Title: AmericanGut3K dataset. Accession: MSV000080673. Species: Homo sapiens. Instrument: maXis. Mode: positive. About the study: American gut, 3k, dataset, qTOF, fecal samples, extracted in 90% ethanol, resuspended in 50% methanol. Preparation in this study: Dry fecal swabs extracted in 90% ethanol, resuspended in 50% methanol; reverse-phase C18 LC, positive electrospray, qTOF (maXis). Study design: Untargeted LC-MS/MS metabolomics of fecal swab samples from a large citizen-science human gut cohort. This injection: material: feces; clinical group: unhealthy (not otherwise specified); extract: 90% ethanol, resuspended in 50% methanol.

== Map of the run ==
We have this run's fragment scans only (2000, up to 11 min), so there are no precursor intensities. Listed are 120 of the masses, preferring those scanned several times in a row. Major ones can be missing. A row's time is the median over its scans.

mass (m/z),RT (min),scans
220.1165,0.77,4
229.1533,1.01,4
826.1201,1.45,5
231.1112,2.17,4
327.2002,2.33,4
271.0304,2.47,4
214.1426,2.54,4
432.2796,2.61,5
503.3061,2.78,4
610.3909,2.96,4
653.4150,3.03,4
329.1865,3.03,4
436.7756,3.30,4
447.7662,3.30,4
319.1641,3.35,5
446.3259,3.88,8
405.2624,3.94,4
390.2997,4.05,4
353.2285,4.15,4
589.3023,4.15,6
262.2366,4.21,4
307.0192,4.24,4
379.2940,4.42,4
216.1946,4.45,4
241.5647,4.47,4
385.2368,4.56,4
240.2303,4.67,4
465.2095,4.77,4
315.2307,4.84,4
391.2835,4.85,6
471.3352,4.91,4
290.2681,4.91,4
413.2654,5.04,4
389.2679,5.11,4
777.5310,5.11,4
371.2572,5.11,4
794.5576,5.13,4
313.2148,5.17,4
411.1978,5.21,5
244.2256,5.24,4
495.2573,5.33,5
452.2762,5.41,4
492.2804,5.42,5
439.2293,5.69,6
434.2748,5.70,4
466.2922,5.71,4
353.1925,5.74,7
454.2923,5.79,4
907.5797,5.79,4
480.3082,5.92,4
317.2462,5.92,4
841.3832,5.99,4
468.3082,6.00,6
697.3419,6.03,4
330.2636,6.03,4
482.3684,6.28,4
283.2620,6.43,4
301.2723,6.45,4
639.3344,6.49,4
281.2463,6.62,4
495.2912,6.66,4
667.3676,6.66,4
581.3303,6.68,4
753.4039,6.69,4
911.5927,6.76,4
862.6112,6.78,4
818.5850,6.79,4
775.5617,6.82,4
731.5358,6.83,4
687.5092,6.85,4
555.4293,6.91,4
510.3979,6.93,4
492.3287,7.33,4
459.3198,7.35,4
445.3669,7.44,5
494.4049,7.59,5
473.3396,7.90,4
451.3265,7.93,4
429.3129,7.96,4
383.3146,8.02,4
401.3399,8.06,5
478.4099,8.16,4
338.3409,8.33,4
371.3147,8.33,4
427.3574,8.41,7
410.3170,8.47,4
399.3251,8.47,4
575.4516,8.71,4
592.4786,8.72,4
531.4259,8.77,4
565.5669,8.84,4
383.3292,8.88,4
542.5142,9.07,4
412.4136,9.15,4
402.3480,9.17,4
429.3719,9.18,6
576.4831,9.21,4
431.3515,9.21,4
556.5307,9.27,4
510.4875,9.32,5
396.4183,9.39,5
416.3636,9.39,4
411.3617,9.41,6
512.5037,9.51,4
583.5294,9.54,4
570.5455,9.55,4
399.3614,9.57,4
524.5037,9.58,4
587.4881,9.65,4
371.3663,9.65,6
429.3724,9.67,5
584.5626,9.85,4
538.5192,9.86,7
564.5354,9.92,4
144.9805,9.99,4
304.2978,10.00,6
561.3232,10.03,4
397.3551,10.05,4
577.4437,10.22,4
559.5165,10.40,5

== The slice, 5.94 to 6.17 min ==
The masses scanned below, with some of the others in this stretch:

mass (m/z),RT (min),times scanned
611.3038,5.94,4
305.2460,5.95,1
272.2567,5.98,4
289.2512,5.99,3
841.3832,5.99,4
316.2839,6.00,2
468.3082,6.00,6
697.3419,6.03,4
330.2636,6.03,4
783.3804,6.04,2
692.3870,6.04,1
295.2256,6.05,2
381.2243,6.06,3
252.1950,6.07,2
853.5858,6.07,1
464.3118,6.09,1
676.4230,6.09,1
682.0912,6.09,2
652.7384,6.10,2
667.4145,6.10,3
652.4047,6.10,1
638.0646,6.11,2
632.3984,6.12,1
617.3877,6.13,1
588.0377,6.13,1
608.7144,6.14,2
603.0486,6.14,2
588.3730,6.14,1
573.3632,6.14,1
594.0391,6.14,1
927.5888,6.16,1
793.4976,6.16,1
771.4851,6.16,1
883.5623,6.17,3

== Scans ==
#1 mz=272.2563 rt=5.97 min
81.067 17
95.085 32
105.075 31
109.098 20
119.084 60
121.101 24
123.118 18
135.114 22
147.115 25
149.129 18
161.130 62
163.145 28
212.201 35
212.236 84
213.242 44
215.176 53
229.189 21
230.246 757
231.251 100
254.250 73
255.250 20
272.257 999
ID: Composition C16H34NO2+; not identified further. This scan alone may not settle the call.
Peak formulas, by exact mass:
95.085: C7H11+
119.084: C9H11+
212.236: C14H30N+ loss of C2H4O2
230.246: C14H32NO+ loss of C2H2O
272.257: precursor

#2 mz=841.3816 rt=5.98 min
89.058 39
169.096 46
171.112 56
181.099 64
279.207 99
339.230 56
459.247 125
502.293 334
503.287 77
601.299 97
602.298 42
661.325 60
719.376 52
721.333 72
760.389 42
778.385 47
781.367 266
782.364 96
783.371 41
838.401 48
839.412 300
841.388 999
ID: Small ions: 89.058 C4H9O2+.

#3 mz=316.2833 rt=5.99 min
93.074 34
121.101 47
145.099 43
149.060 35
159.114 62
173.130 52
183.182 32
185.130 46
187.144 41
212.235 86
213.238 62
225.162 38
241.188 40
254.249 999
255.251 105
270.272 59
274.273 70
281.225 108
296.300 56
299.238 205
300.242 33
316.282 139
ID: Composition C18H38NO3+; not identified further. This scan alone may not settle the call.

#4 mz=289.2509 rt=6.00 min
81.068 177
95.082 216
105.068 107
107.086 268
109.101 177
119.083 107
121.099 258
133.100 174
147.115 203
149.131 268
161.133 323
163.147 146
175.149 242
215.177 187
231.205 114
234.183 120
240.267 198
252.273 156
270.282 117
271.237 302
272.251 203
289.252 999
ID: Composition C20H33O+; not identified further.

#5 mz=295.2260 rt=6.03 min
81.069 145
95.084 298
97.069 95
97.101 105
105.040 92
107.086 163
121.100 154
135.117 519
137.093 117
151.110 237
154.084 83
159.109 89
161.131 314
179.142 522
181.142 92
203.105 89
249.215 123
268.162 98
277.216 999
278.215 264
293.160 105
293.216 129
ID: Composition C18H31O3+; not identified further.
Peak formulas, by exact mass:
81.069: C6H9+
95.084: C7H11+
97.101: C7H13+
121.100: C9H13+
135.117: C10H15+
151.110: C10H15O+
161.131: C12H17+
179.142: C12H19O+

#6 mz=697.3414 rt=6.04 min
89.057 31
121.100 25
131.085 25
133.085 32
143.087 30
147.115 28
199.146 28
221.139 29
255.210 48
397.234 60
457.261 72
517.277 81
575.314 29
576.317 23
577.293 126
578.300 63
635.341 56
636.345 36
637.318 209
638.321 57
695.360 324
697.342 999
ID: Losses from the precursor: C2H4O2 to 637.318, C6H12O6 to 517.277. Small ions: 131.085 C10H11+, 121.100 C9H13+.

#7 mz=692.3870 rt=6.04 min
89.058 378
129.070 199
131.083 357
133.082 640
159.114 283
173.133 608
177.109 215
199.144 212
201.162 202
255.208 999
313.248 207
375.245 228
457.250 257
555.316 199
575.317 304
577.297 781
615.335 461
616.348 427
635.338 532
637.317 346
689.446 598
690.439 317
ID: Ion formula probably C33H58NO14+. This scan alone may not settle the call.
Peak formulas, by exact mass:
89.058: C4H9O2+
129.070: C10H9+
177.109: C8H17O4+
201.162: C15H21+
255.208: C19H27+
313.248: C22H33O+
575.317: C32H47O9+
577.297: C31H45O10+
615.335: C31H51O12+ loss of C2H7NO2
616.348: C27H54NO14+ loss of C6H4

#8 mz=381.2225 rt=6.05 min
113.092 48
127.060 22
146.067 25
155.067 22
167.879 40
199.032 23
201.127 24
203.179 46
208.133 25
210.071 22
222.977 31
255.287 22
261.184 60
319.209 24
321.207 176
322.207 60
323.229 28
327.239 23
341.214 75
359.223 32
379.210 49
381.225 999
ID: Ion formula probably C19H34NaO6+. This scan alone may not settle the call.

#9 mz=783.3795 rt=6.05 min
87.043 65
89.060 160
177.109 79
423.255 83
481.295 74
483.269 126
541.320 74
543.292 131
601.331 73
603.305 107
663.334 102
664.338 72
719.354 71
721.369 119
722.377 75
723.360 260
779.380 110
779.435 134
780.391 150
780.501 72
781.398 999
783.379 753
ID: Small ions: 89.060 C4H9O2+, 87.043 C4H7O2+. Often a marker: 89.060 (polyethylene glycol unit); isomers are possible.

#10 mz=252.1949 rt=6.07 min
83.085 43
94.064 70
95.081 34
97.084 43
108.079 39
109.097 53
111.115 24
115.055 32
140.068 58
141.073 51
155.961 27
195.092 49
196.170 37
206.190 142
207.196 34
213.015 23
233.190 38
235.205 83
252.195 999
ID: Composition C15H26NO2+; not identified further.

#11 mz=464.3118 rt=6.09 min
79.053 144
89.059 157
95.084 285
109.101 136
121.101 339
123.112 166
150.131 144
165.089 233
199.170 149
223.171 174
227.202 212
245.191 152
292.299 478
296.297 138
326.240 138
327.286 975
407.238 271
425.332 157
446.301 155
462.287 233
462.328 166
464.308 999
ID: C23H47NO6P+; most likely C23H46NO6P as [M+H]+. No structure assigned. This scan alone may not settle the call.
Peak formulas, by exact mass:
79.053: C6H7+
95.084: C7H11+
109.101: C8H13+
121.101: C9H13+
165.089: C10H13O2+
292.299: C20H38N+
327.286: C20H39O3+
446.301: C23H45NO5P+ loss of H2O
464.308: precursor

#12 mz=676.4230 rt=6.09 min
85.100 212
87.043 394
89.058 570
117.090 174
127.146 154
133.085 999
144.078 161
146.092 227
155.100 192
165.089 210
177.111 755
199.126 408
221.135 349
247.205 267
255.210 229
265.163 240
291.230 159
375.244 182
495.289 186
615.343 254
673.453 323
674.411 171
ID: Ion formula probably C34H62NO12+. This scan alone may not settle the call.
Peak formulas, by exact mass:
85.100: C6H13+
87.043: C4H7O2+
89.058: C4H9O2+
117.090: C6H13O2+
127.146: C9H19+
133.085: C6H13O3+
144.078: C10H10N+
165.089: C10H13O2+
177.111: C8H17O4+
221.135: C10H21O5+
247.205: C17H27O+
255.210: C19H27+
265.163: C12H25O6+
291.230: C19H31O2+

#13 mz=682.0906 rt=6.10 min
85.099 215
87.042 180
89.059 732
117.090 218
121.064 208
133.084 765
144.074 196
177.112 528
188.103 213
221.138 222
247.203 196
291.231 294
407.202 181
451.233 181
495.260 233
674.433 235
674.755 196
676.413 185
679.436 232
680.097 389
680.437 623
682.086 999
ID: Small ions: 89.059 C4H9O2+, 87.042 C4H7O2+, 85.099 C6H13+. Often a marker: 89.059 (polyethylene glycol unit); isomers are possible.

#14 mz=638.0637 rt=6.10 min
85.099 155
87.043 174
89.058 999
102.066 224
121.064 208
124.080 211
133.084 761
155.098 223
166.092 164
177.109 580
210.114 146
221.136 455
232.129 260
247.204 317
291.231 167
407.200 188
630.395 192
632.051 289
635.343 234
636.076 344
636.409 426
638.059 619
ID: Small ions: 121.064 C8H9O+, 89.058 C4H9O2+, 87.043 C4H7O2+, 85.099 C6H13+. Often a marker: 89.058 (polyethylene glycol unit); isomers are possible.

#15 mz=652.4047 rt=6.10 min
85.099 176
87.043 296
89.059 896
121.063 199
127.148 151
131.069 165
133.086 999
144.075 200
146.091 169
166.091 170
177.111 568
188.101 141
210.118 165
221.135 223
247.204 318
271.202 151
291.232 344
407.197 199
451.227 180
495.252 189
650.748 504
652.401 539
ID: Ion formula probably C28H62NO15+. This scan alone may not settle the call.
Peak formulas, by exact mass:
85.099: C6H13+
87.043: C4H7O2+
89.059: C4H9O2+
121.063: C8H9O+
127.148: C9H19+
131.069: C6H11O3+
177.111: C8H17O4+
221.135: C10H21O5+
247.204: C17H27O+
271.202: C19H27O+
652.401: precursor

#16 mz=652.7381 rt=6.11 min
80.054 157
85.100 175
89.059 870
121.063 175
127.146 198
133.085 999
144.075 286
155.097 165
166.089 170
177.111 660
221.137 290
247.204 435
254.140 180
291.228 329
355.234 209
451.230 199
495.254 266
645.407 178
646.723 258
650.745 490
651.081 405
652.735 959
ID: Small ions: 127.146 C9H19+, 89.059 C4H9O2+, 85.100 C6H13+. Often a marker: 89.059 (polyethylene glycol unit); isomers are possible.

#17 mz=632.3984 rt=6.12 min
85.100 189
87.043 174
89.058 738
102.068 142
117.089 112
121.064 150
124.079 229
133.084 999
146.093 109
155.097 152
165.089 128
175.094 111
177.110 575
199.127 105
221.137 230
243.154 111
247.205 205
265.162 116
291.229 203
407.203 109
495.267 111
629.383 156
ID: Small ions: 89.058 C4H9O2+, 87.043 C4H7O2+, 85.100 C6H13+. Often a marker: 89.058 (polyethylene glycol unit); isomers are possible.

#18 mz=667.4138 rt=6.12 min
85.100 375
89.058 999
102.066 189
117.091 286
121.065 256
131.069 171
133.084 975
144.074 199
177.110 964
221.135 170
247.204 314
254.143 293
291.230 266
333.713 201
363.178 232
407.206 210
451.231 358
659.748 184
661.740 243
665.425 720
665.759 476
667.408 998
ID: Small ions: 117.091 C6H13O2+, 89.058 C4H9O2+, 85.100 C6H13+. Often a marker: 89.058 (polyethylene glycol unit); isomers are possible.

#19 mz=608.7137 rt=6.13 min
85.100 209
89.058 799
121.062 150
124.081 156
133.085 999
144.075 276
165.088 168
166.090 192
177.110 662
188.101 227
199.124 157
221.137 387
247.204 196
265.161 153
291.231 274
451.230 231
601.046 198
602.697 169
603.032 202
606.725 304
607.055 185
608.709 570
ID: Small ions: 89.058 C4H9O2+, 85.100 C6H13+. Often a marker: 89.058 (polyethylene glycol unit); isomers are possible.

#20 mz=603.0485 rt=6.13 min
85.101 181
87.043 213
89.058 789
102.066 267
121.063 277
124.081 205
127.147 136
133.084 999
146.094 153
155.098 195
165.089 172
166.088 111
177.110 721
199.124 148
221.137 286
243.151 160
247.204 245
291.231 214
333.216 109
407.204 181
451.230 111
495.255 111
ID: Small ions: 127.147 C9H19+, 89.058 C4H9O2+, 87.043 C4H7O2+, 85.101 C6H13+. Often a marker: 89.058 (polyethylene glycol unit); isomers are possible.

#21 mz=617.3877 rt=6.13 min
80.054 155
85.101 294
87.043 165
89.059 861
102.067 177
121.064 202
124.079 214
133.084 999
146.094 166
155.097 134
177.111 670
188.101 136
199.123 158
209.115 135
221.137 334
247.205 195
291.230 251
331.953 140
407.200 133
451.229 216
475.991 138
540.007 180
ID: Small ions: 89.059 C4H9O2+, 87.043 C4H7O2+, 85.101 C6H13+. Often a marker: 89.059 (polyethylene glycol unit); isomers are possible.

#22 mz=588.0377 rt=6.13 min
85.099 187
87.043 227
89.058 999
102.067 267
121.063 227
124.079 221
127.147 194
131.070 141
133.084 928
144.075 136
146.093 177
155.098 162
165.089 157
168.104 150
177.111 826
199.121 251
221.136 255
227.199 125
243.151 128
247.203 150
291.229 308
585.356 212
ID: Small ions: 127.147 C9H19+, 89.058 C4H9O2+, 87.043 C4H7O2+, 85.099 C6H13+. Often a marker: 89.058 (polyethylene glycol unit); isomers are possible.

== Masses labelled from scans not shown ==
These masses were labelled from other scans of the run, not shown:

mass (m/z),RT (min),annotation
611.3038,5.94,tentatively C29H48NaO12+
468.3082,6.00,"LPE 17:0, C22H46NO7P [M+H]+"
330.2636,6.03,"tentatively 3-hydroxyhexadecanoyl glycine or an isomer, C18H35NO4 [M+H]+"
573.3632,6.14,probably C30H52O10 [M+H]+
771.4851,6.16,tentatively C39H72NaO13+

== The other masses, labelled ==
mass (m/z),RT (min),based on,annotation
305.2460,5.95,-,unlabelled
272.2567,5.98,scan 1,probably C16H34NO2+
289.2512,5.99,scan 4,probably C20H33O+
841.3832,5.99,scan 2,unlabelled
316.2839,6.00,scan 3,probably C18H38NO3+
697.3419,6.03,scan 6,unlabelled
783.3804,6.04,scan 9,unlabelled
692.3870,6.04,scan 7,tentatively C33H58NO14+
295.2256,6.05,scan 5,C18H31O3+
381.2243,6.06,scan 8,tentatively C19H34NaO6+
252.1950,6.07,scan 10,probably C15H26NO2+
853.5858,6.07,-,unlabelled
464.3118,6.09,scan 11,probably C23H46NO6P [M+H]+
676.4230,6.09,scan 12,tentatively C34H62NO12+
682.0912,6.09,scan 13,unlabelled
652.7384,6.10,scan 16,unlabelled
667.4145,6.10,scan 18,unlabelled
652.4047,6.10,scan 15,tentatively C28H62NO15+
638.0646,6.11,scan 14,unlabelled
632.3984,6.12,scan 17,unlabelled
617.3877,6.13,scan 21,unlabelled
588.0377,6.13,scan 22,unlabelled
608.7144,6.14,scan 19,unlabelled
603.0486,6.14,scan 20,unlabelled
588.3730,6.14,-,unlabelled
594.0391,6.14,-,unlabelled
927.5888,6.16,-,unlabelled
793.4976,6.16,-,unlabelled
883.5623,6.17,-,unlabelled